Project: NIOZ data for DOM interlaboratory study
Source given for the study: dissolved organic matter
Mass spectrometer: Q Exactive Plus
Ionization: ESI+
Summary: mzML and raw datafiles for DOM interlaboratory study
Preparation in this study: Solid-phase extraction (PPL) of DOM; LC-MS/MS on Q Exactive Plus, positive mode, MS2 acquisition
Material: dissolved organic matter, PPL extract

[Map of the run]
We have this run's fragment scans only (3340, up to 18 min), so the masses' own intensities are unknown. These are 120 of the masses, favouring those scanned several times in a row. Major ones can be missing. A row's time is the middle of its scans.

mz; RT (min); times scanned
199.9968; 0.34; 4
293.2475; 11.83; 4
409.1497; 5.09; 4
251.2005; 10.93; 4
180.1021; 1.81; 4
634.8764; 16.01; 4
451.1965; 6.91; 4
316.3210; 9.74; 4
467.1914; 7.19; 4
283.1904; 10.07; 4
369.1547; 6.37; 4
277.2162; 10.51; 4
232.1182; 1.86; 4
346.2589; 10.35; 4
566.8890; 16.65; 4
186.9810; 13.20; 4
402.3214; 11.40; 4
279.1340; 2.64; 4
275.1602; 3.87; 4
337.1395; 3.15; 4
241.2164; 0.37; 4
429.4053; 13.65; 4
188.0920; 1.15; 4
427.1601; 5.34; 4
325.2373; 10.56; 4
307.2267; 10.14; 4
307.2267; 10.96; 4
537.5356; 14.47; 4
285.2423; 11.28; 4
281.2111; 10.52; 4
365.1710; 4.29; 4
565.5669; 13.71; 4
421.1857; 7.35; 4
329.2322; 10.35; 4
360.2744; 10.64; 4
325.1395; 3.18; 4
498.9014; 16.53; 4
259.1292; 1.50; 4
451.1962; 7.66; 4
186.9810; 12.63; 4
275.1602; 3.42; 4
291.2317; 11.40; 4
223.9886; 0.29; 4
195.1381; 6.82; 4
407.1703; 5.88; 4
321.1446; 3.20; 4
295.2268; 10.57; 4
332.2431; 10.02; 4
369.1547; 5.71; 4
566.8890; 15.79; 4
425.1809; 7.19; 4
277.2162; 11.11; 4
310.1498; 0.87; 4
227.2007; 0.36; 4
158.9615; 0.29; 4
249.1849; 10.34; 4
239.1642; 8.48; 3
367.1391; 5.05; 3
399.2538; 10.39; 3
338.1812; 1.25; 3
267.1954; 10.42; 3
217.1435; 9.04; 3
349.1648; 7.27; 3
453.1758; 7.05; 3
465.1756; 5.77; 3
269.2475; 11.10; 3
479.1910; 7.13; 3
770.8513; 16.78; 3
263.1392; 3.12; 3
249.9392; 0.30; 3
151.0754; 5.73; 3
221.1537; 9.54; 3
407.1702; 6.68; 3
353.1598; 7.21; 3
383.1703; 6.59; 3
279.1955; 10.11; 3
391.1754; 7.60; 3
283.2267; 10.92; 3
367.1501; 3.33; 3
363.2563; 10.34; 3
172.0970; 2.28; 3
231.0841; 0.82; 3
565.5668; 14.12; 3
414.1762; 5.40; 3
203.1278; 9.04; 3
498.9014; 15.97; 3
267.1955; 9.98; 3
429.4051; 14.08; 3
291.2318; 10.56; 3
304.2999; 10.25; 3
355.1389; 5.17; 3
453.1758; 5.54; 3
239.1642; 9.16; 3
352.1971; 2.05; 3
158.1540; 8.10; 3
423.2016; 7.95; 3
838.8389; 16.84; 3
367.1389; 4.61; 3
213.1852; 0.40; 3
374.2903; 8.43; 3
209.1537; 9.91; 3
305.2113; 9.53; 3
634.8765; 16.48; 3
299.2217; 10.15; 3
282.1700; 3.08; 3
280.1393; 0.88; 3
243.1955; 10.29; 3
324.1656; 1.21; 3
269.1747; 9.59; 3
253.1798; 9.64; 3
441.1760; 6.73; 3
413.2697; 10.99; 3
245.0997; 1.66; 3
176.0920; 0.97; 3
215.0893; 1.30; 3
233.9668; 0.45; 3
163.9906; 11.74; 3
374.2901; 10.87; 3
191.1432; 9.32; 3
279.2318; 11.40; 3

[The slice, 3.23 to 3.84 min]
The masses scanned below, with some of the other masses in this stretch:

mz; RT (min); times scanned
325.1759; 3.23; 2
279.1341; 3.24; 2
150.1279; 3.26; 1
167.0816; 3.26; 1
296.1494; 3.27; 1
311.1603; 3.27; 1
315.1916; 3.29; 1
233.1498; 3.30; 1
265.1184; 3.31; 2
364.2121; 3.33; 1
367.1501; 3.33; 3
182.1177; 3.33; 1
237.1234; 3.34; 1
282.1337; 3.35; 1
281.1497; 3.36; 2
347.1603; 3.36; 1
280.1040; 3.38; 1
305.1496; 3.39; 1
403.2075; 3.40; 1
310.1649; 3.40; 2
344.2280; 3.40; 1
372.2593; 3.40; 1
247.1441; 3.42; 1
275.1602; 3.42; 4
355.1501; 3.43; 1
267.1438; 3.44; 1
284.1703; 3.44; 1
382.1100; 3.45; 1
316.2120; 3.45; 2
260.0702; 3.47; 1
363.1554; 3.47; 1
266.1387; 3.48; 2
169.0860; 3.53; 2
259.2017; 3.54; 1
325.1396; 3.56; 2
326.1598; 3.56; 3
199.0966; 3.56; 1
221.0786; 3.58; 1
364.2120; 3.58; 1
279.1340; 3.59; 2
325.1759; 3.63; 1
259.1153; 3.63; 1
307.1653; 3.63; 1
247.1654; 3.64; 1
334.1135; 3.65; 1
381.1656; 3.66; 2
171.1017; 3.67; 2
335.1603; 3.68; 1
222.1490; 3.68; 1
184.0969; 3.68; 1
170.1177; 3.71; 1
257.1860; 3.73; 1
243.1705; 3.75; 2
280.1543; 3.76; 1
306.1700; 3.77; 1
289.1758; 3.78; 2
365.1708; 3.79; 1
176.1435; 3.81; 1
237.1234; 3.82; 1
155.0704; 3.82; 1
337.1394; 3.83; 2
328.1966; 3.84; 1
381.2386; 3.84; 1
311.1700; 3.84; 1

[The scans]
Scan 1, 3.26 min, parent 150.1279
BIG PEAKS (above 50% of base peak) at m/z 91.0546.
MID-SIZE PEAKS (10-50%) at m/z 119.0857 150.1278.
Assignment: Ion formula C10H16N+; adduct and structure open. Class: Benzene and substituted derivatives.
Fragment ions: 91.0546 = C7H7+; 119.0857 = C9H11+; 150.1278 = C10H16N+ precursor

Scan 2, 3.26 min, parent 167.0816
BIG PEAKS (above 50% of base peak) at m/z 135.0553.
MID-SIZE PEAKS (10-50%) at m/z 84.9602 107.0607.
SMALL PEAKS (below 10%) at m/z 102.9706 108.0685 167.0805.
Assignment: Likely formula C8H10N2O2 ([M+H]+, ion C8H11N2O2+).
Fragment ions: 107.0607 = C6H7N2+; 135.0553 = C7H7N2O+; 167.0805 = C8H11N2O2+ precursor

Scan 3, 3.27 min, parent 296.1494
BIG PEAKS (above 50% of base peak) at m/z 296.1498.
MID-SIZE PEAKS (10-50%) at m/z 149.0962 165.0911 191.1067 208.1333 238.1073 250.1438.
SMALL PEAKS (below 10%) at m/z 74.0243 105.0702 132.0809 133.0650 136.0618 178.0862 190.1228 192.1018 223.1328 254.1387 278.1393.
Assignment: Likely formula C15H21NO5 ([M+H]+, ion C15H22NO5+).
Fragment ions: 74.0243 = C2H4NO2+; 105.0702 = C8H9+; 132.0809 = C9H10N+; 133.0650 = C9H9O+; 149.0962 = C10H13O+; 165.0911 = C10H13O2+; 178.0862 = C10H12NO2+; 190.1228 = C12H16NO+; 191.1067 = C12H15O2+; 192.1018 = C11H14NO2+; 208.1333 = C12H18NO2+; 223.1328 = C13H19O3+; 238.1073 = C12H16NO4+; 250.1438 = C14H20NO3+; 254.1387 = C13H20NO4+; 278.1393 = C15H20NO4+; 296.1498 = C15H22NO5+ precursor

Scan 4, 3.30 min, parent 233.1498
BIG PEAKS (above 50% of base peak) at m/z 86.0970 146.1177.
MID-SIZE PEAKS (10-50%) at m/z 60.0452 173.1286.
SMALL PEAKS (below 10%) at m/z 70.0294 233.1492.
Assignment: Likely formula C10H20N2O4 ([M+H]+, ion C10H21N2O4+).
Possible structures for C10H20N2O4 [M+H]+ (probability): CCC(C)C(NC(=O)C(N)CO)C(=O)OC (in silico) 0.12; other 0.88
Fragment ions: 60.0452 = C2H6NO+; 70.0294 = C3H4NO+; 86.0970 = C5H12N+; 146.1177 = C7H16NO2+; 173.1286 = C8H17N2O2+; 233.1492 = C10H21N2O4+ precursor

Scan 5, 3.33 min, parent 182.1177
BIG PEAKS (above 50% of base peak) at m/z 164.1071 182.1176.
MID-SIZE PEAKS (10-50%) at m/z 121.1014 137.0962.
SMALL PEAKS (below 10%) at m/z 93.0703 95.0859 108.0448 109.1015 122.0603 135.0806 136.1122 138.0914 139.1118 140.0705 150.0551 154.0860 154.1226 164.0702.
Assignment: Ion formula C10H16NO2+; adduct and structure open.
Possible structures for C10H15NO2 [M+H]+ (probability): 1,8,8-trimethyl-3-azabicyclo[3.2.1]octane-2,4-dione, CC12CCC(C(=O)NC1=O)C2(C)C 0.10; other 0.90
Fragment ions: 93.0703 = C7H9+; 95.0859 = C7H11+; 108.0448 = C6H6NO+; 109.1015 = C8H13+; 121.1014 = C9H13+; 122.0603 = C7H8NO+; 135.0806 = C9H11O+; 136.1122 = C9H14N+; 137.0962 = C9H13O+; 138.0914 = C8H12NO+; 139.1118 = C9H15O+; 140.0705 = C7H10NO2+; 154.0860 = C8H12NO2+; 154.1226 = C9H16NO+; 164.1071 = C10H14NO+; 182.1176 = C10H16NO2+ precursor

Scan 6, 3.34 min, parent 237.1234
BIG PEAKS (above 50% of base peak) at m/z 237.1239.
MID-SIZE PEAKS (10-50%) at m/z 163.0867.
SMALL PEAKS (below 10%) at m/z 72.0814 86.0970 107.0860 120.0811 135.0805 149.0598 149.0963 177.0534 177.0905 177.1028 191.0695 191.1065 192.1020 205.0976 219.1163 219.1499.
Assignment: Ion formula C12H17N2O3+; adduct and structure open.
Fragment ions: 72.0814 = C4H10N+; 86.0970 = C5H12N+; 107.0860 = C8H11+; 120.0811 = C8H10N+; 135.0805 = C9H11O+; 149.0598 = C9H9O2+; 149.0963 = C10H13O+; 163.0867 = C9H11N2O+; 177.1028 = C10H13N2O+; 192.1020 = C11H14NO2+; 205.0976 = C11H13N2O2+; 237.1239 = C12H17N2O3+ precursor

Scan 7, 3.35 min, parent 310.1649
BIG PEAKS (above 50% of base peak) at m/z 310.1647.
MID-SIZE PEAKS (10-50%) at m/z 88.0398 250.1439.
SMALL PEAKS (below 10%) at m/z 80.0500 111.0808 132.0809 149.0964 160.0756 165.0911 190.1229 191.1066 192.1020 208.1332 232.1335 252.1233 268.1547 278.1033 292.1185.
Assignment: Ion formula C16H24NO5+; adduct and structure open.
Fragment ions: 80.0500 = C5H6N+; 88.0398 = C3H6NO2+; 111.0808 = C7H11O+; 132.0809 = C9H10N+; 149.0964 = C10H13O+; 160.0756 = C10H10NO+; 165.0911 = C10H13O2+; 190.1229 = C12H16NO+; 191.1066 = C12H15O2+; 192.1020 = C11H14NO2+; 208.1332 = C12H18NO2+; 232.1335 = C14H18NO2+; 250.1439 = C14H20NO3+; 252.1233 = C13H18NO4+; 268.1547 = C14H22NO4+; 310.1647 = C16H24NO5+ precursor

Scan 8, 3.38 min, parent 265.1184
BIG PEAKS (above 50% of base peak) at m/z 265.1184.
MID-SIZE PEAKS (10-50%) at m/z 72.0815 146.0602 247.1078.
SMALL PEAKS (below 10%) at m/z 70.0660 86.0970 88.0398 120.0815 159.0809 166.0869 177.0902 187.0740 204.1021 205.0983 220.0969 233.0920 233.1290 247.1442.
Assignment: Ion formula C13H17N2O4+; adduct and structure open.
Fragment ions: 70.0660 = C4H8N+; 72.0815 = C4H10N+; 86.0970 = C5H12N+; 88.0398 = C3H6NO2+; 120.0815 = C8H10N+; 146.0602 = C9H8NO+; 159.0809 = C11H11O+; 166.0869 = C9H12NO2+; 204.1021 = C12H14NO2+; 205.0983 = C11H13N2O2+; 220.0969 = C12H14NO3+; 233.0920 = C12H13N2O3+; 247.1078 = C13H15N2O3+; 265.1184 = C13H17N2O4+ precursor

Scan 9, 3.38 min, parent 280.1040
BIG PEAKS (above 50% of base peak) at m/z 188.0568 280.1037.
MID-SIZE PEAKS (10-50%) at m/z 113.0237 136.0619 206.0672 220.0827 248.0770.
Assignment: Likely formula C11H13N5O4 ([M+H]+, ion C11H14N5O4+).
Possible structures for C11H13N5O4 [M+H]+ (probability): COC(=O)CC(Nc1ncnc2nc[nH]c12)C(=O)OC (in silico) 0.17; other 0.83
Fragment ions: 113.0237 = C5H5O3+; 136.0619 = C5H6N5+; 188.0568 = C8H6N5O+; 206.0672 = C8H8N5O2+; 220.0827 = C9H10N5O2+; 280.1037 = C11H14N5O4+ precursor

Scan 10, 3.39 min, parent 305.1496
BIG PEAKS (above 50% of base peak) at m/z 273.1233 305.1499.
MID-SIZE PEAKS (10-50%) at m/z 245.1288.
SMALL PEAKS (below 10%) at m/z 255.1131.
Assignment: Likely formula C16H20N2O4 ([M+H]+, ion C16H21N2O4+).
Possible structures for C16H20N2O4 [M+H]+ (probability): Tomaymycin, CC=C1CC2C(OC)Nc3cc(O)c(OC)cc3C(=O)N2C1 0.22; other 0.78
Fragment ions: 245.1288 = C14H17N2O2+; 255.1131 = C15H15N2O2+; 273.1233 = C15H17N2O3+; 305.1499 = C16H21N2O4+ precursor

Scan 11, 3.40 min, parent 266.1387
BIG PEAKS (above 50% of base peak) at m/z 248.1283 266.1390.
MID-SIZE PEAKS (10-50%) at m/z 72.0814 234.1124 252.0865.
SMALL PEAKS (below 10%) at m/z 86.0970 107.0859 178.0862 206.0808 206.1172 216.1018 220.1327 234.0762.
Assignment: Ion formula C14H20NO4+; adduct and structure open.
Fragment ions: 72.0814 = C4H10N+; 86.0970 = C5H12N+; 107.0859 = C8H11+; 178.0862 = C10H12NO2+; 206.1172 = C12H16NO2+; 216.1018 = C13H14NO2+; 234.1124 = C13H16NO3+; 248.1283 = C14H18NO3+; 266.1390 = C14H20NO4+ precursor

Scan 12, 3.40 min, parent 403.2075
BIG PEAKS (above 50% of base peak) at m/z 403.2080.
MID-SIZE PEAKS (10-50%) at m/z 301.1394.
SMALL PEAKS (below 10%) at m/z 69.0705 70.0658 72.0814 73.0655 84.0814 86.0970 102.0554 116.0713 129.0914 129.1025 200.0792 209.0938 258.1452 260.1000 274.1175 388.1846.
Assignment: Candidate ion formulas, none certain: C18H31N2O8+ 0.59. Under C18H31N2O8+: assigned product ions: 301.1394 C13H21N2O6+, 129.1025 C6H13N2O+, 129.0914 C7H13O2+, 116.0713 C5H10NO2+, 102.0554 C4H8NO2+, 86.0970 C5H12N+, 84.0814 C5H10N+, 73.0655 C4H9O+, 72.0814 C4H10N+, 70.0658 C4H8N+, 69.0705 C5H9+.

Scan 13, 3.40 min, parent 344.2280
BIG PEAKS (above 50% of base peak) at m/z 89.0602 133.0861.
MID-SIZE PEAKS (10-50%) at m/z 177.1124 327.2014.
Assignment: [M+NH4]+ of C14H30O8: heptaethylene glycol, OCCOCCOCCOCCOCCOCCOCCO.
Possible structures for C14H30O8 [M+NH4]+ (probability): heptaethylene glycol, OCCOCCOCCOCCOCCOCCOCCO 0.96; other 0.04
Fragment ions: 89.0602 = C4H9O2+; 133.0861 = C6H13O3+; 177.1124 = C8H17O4+; 327.2014 = C14H31O8+

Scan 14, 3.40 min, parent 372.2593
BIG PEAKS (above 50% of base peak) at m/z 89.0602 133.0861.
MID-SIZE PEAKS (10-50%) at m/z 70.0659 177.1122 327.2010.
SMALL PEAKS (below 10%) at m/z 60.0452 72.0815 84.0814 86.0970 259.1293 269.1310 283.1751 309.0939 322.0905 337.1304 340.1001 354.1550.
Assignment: Likely formula C16H34O8 ([M+NH4]+, ion C16H38NO8+). Class: Organooxygen compounds.
Possible structures for C16H34O8 [M+NH4]+ (probability): CCOCCOCCOCCOCCOCCOCCOCCO 0.20; other 0.80
Fragment ions: 89.0602 = C4H9O2+; 133.0861 = C6H13O3+; 177.1122 = C8H17O4+; 283.1751 = C12H27O7+

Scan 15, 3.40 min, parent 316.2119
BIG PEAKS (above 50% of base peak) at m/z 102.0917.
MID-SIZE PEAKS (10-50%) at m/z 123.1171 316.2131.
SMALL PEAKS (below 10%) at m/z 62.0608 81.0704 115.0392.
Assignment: Likely formula C16H29NO5 ([M+H]+, ion C16H30NO5+).
Possible structures for C16H29NO5 [M+H]+ (probability): COC(=O)CCC(=O)OCCN1C(C)(C)CC(O)CC1(C)C 0.11; CC1(C)CC(OC(=O)CCCC(=O)O)CC(C)(C)N1CCO (in silico) 0.03; COC(=O)CCC(=O)OC1CC(C)(C)N(CCO)C(C)(C)C1 (in silico) 0.03; other 0.83
Fragment ions: 62.0608 = C2H8NO+; 81.0704 = C6H9+; 102.0917 = C5H12NO+; 115.0392 = C5H7O3+; 123.1171 = C9H15+; 316.2131 = C16H30NO5+ precursor

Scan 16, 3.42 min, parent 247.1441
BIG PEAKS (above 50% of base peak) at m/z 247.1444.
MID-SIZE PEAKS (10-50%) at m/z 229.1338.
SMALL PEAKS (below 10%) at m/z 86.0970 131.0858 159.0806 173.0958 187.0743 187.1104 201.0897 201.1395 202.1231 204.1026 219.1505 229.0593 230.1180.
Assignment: Ion formula C14H19N2O2+; adduct and structure open. Possibly formed in the source.
Fragment ions: 86.0970 = C5H12N+; 131.0858 = C10H11+; 159.0806 = C11H11O+; 173.0958 = C12H13O+; 201.1395 = C13H17N2+; 202.1231 = C13H16NO+; 204.1026 = C12H14NO2+; 219.1505 = C13H19N2O+; 229.1338 = C14H17N2O+; 230.1180 = C14H16NO2+; 247.1444 = C14H19N2O2+ precursor

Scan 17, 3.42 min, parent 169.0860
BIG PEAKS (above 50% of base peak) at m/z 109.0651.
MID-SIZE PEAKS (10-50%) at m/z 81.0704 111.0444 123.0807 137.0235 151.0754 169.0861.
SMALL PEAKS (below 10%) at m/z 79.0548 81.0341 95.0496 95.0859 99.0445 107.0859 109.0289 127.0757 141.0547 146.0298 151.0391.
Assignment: Ion formula C9H13O3+; adduct and structure open.
Fragment ions: 79.0548 = C6H7+; 81.0341 = C5H5O+; 81.0704 = C6H9+; 95.0496 = C6H7O+; 95.0859 = C7H11+; 99.0445 = C5H7O2+; 107.0859 = C8H11+; 109.0289 = C6H5O2+; 109.0651 = C7H9O+; 111.0444 = C6H7O2+; 123.0807 = C8H11O+; 127.0757 = C7H11O2+; 141.0547 = C7H9O3+; 151.0754 = C9H11O2+; 169.0861 = C9H13O3+ precursor

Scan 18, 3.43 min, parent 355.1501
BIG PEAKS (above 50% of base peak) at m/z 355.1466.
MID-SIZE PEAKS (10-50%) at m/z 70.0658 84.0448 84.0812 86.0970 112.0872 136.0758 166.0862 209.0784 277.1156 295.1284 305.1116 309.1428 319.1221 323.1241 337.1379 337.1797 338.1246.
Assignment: Ion formula C16H23N2O7+; adduct and structure open. This ion alone may not settle the call.
Fragment ions: 70.0658 = C4H8N+; 84.0448 = C4H6NO+; 84.0812 = C5H10N+; 86.0970 = C5H12N+; 136.0758 = C8H10NO+; 166.0862 = C9H12NO2+; 209.0784 = C6H13N2O6+; 323.1241 = C15H19N2O6+; 338.1246 = C16H20NO7+

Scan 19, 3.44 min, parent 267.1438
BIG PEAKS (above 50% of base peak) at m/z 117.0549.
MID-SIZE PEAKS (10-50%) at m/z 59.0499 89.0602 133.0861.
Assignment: Ion formula C11H23O7+; adduct and structure open. Class: Carboxylic acids and derivatives.
Fragment ions: 59.0499 = C3H7O+; 89.0602 = C4H9O2+; 117.0549 = C5H9O3+; 133.0861 = C6H13O3+

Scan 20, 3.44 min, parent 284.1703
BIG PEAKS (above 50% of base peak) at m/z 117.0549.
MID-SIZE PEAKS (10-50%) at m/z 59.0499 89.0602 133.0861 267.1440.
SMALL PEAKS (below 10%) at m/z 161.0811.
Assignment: [M+NH4]+ of C11H22O7; best candidate, uncertain: COC(=O)COCCOCCOCCOCCO.
Possible structures for C11H22O7 [M+NH4]+ (probability): COC(=O)COCCOCCOCCOCCO 0.69; other 0.31
Fragment ions: 59.0499 = C3H7O+; 89.0602 = C4H9O2+; 117.0549 = C5H9O3+; 133.0861 = C6H13O3+; 267.1440 = C11H23O7+

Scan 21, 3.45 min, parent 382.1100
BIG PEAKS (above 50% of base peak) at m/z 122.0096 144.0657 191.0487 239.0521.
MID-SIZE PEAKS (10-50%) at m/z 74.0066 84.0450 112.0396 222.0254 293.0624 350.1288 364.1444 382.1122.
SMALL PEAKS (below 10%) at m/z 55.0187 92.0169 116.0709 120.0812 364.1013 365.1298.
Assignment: Likely formula C13H23N3O6S2 ([M+H]+, ion C13H24N3O6S2+).
Fragment ions: 55.0187 = C3H3O+; 74.0066 = C2H4NS+; 84.0450 = C4H6NO+; 92.0169 = C2H6NOS+; 112.0396 = C5H6NO2+; 116.0709 = C5H10NO2+; 120.0812 = C8H10N+; 144.0657 = C6H10NO3+; 191.0487 = C6H11N2O3S+; 222.0254 = C7H12NO3S2+; 239.0521 = C7H15N2O3S2+; 293.0624 = C10H17N2O4S2+; 364.1013 = C13H22N3O5S2+; 382.1122 = C13H24N3O6S2+ precursor

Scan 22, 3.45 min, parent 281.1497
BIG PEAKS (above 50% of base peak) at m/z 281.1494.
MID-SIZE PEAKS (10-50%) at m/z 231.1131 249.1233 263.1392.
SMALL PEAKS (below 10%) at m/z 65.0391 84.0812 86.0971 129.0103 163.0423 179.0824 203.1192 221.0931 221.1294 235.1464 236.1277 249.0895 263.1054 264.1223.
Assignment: Ion formula C14H21N2O4+; adduct and structure open.
Fragment ions: 65.0391 = C5H5+; 84.0812 = C5H10N+; 86.0971 = C5H12N+; 179.0824 = C9H11N2O2+; 203.1192 = C12H15N2O+; 221.0931 = C11H13N2O3+; 221.1294 = C12H17N2O2+; 231.1131 = C13H15N2O2+; 249.1233 = C13H17N2O3+; 263.1392 = C14H19N2O3+; 281.1494 = C14H21N2O4+ precursor

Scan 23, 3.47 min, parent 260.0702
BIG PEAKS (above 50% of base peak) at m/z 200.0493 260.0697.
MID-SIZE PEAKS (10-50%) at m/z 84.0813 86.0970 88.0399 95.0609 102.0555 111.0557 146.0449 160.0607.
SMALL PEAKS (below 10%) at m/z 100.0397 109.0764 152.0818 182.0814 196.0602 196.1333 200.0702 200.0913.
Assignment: Likely formula C9H13N3O4S ([M+H]+, ion C9H14N3O4S+). A better scan would help confirm this.
Fragment ions: 84.0813 = C5H10N+; 86.0970 = C5H12N+; 88.0399 = C3H6NO2+; 95.0609 = C5H7N2+; 100.0397 = C4H6NO2+; 102.0555 = C4H8NO2+; 109.0764 = C6H9N2+; 111.0557 = C5H7N2O+; 146.0449 = C5H8NO4+; 152.0818 = C7H10N3O+; 160.0607 = C6H10NO4+; 182.0814 = C9H12NO3+; 196.0602 = C9H10NO4+; 200.0493 = C7H10N3O2S+; 260.0697 = C9H14N3O4S+ precursor

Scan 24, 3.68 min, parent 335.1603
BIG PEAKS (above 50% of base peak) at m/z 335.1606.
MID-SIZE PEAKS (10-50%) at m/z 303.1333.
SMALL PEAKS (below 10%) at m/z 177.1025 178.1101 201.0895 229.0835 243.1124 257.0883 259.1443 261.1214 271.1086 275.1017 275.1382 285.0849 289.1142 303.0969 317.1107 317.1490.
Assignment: Tentative composition C17H23N2O5+. This spectrum alone may not be enough to confirm it.

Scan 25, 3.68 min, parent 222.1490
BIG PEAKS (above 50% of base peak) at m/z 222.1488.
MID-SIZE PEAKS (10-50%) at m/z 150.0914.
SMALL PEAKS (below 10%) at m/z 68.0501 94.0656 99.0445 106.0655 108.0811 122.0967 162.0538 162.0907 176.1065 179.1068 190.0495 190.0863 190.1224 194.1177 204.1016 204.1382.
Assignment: Ion formula C13H20NO2+; adduct and structure open. A better scan would help confirm this.
Fragment ions: 68.0501 = C4H6N+; 94.0656 = C6H8N+; 99.0445 = C5H7O2+; 106.0655 = C7H8N+; 108.0811 = C7H10N+; 122.0967 = C8H12N+; 150.0914 = C9H12NO+; 179.1068 = C11H15O2+; 190.1224 = C12H16NO+; 194.1177 = C11H16NO2+; 204.1382 = C13H18NO+; 222.1488 = C13H20NO2+ precursor

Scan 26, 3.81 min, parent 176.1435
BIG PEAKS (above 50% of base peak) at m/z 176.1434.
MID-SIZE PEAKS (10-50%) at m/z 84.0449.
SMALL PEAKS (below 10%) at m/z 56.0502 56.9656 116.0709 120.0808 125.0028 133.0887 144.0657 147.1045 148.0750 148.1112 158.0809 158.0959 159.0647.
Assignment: Unassigned.

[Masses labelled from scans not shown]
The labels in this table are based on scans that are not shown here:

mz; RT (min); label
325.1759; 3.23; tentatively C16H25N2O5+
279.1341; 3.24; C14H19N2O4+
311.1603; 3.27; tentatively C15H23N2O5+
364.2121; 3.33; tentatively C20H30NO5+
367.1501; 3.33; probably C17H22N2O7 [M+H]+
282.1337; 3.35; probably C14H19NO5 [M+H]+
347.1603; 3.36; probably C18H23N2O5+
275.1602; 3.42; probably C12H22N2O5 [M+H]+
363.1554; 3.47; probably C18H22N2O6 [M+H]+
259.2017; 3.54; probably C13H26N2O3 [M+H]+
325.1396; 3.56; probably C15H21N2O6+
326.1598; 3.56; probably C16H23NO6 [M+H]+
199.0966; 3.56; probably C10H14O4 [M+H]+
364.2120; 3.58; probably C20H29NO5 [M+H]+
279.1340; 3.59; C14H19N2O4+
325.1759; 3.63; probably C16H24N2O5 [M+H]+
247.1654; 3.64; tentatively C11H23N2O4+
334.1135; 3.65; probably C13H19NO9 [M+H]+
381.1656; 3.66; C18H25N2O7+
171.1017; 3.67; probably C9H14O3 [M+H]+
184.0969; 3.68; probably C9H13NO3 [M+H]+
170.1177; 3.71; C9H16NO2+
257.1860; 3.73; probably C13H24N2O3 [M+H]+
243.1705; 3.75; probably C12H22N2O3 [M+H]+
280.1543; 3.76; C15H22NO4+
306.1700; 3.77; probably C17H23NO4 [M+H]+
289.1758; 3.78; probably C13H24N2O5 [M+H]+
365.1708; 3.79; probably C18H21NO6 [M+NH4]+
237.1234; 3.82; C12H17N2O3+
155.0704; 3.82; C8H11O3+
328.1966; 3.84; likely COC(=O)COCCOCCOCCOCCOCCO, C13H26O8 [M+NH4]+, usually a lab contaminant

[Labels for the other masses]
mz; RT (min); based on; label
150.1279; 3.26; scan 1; C10H16N+
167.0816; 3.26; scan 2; probably C8H10N2O2 [M+H]+
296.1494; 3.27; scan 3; probably C15H21NO5 [M+H]+
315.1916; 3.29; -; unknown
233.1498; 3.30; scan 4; probably C10H20N2O4 [M+H]+
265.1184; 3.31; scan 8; C13H17N2O4+
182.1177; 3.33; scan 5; C10H16NO2+
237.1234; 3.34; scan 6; C12H17N2O3+
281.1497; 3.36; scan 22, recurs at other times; C14H21N2O4+ (perhaps background, or a peak's tail)
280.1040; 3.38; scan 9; probably C11H13N5O4 [M+H]+
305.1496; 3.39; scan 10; probably C16H20N2O4 [M+H]+
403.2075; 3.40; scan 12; unknown
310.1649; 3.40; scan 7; C16H24NO5+
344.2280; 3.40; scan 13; heptaethylene glycol, C14H30O8 [M+NH4]+, usually a lab contaminant
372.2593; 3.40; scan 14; probably C16H34O8 [M+NH4]+
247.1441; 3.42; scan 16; C14H19N2O2+
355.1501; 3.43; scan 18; probably C16H23N2O7+
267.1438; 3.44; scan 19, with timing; probably [M+H]+ of the molecule that gives 284.1703 (tentatively COC(=O)COCCOCCOCCOCCO), usually a lab contaminant
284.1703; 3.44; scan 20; tentatively COC(=O)COCCOCCOCCOCCO, C11H22O7 [M+NH4]+, usually a lab contaminant
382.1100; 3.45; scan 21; probably C13H23N3O6S2 [M+H]+
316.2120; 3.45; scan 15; probably C16H29NO5 [M+H]+
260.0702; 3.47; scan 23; probably C9H13N3O4S [M+H]+
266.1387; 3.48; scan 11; C14H20NO4+
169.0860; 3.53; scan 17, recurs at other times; C9H13O3+ (perhaps background, or a peak's tail)
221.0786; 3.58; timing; probably [M+Na]+ of the molecule that gives 199.0966 (C10H14O4)
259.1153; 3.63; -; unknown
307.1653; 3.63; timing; probably [M+H-H2O]+ of the molecule that gives 325.1759 (C16H24N2O5)
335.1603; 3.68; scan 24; tentatively C17H23N2O5+
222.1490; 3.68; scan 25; probably C13H20NO2+
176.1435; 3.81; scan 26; unknown
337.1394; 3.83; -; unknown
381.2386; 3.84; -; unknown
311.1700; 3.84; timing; probably [M+H]+ of the molecule that gives 328.1966 (likely COC(=O)COCCOCCOCCOCCOCCO), usually a lab contaminant

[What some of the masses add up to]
- At 3.44 min, 2 masses probably come from one molecule, tentatively COC(=O)COCCOCCOCCOCCO (C11H22O7), usually a lab contaminant: 284.1703 [M+NH4]+ and 267.1438 [M+H]+.
- At 3.56 min, 2 masses probably come from one molecule, C10H14O4: 199.0966 [M+H]+ and 221.0786 [M+Na]+.
- At 3.63 min, 2 masses probably come from one molecule, C16H24N2O5: 325.1759 [M+H]+ and 307.1653 [M+H-H2O]+.
- At 3.84 min, 2 masses probably come from one molecule, likely COC(=O)COCCOCCOCCOCCOCCO (C13H26O8), usually a lab contaminant: 328.1966 [M+NH4]+ and 311.1700 [M+H]+.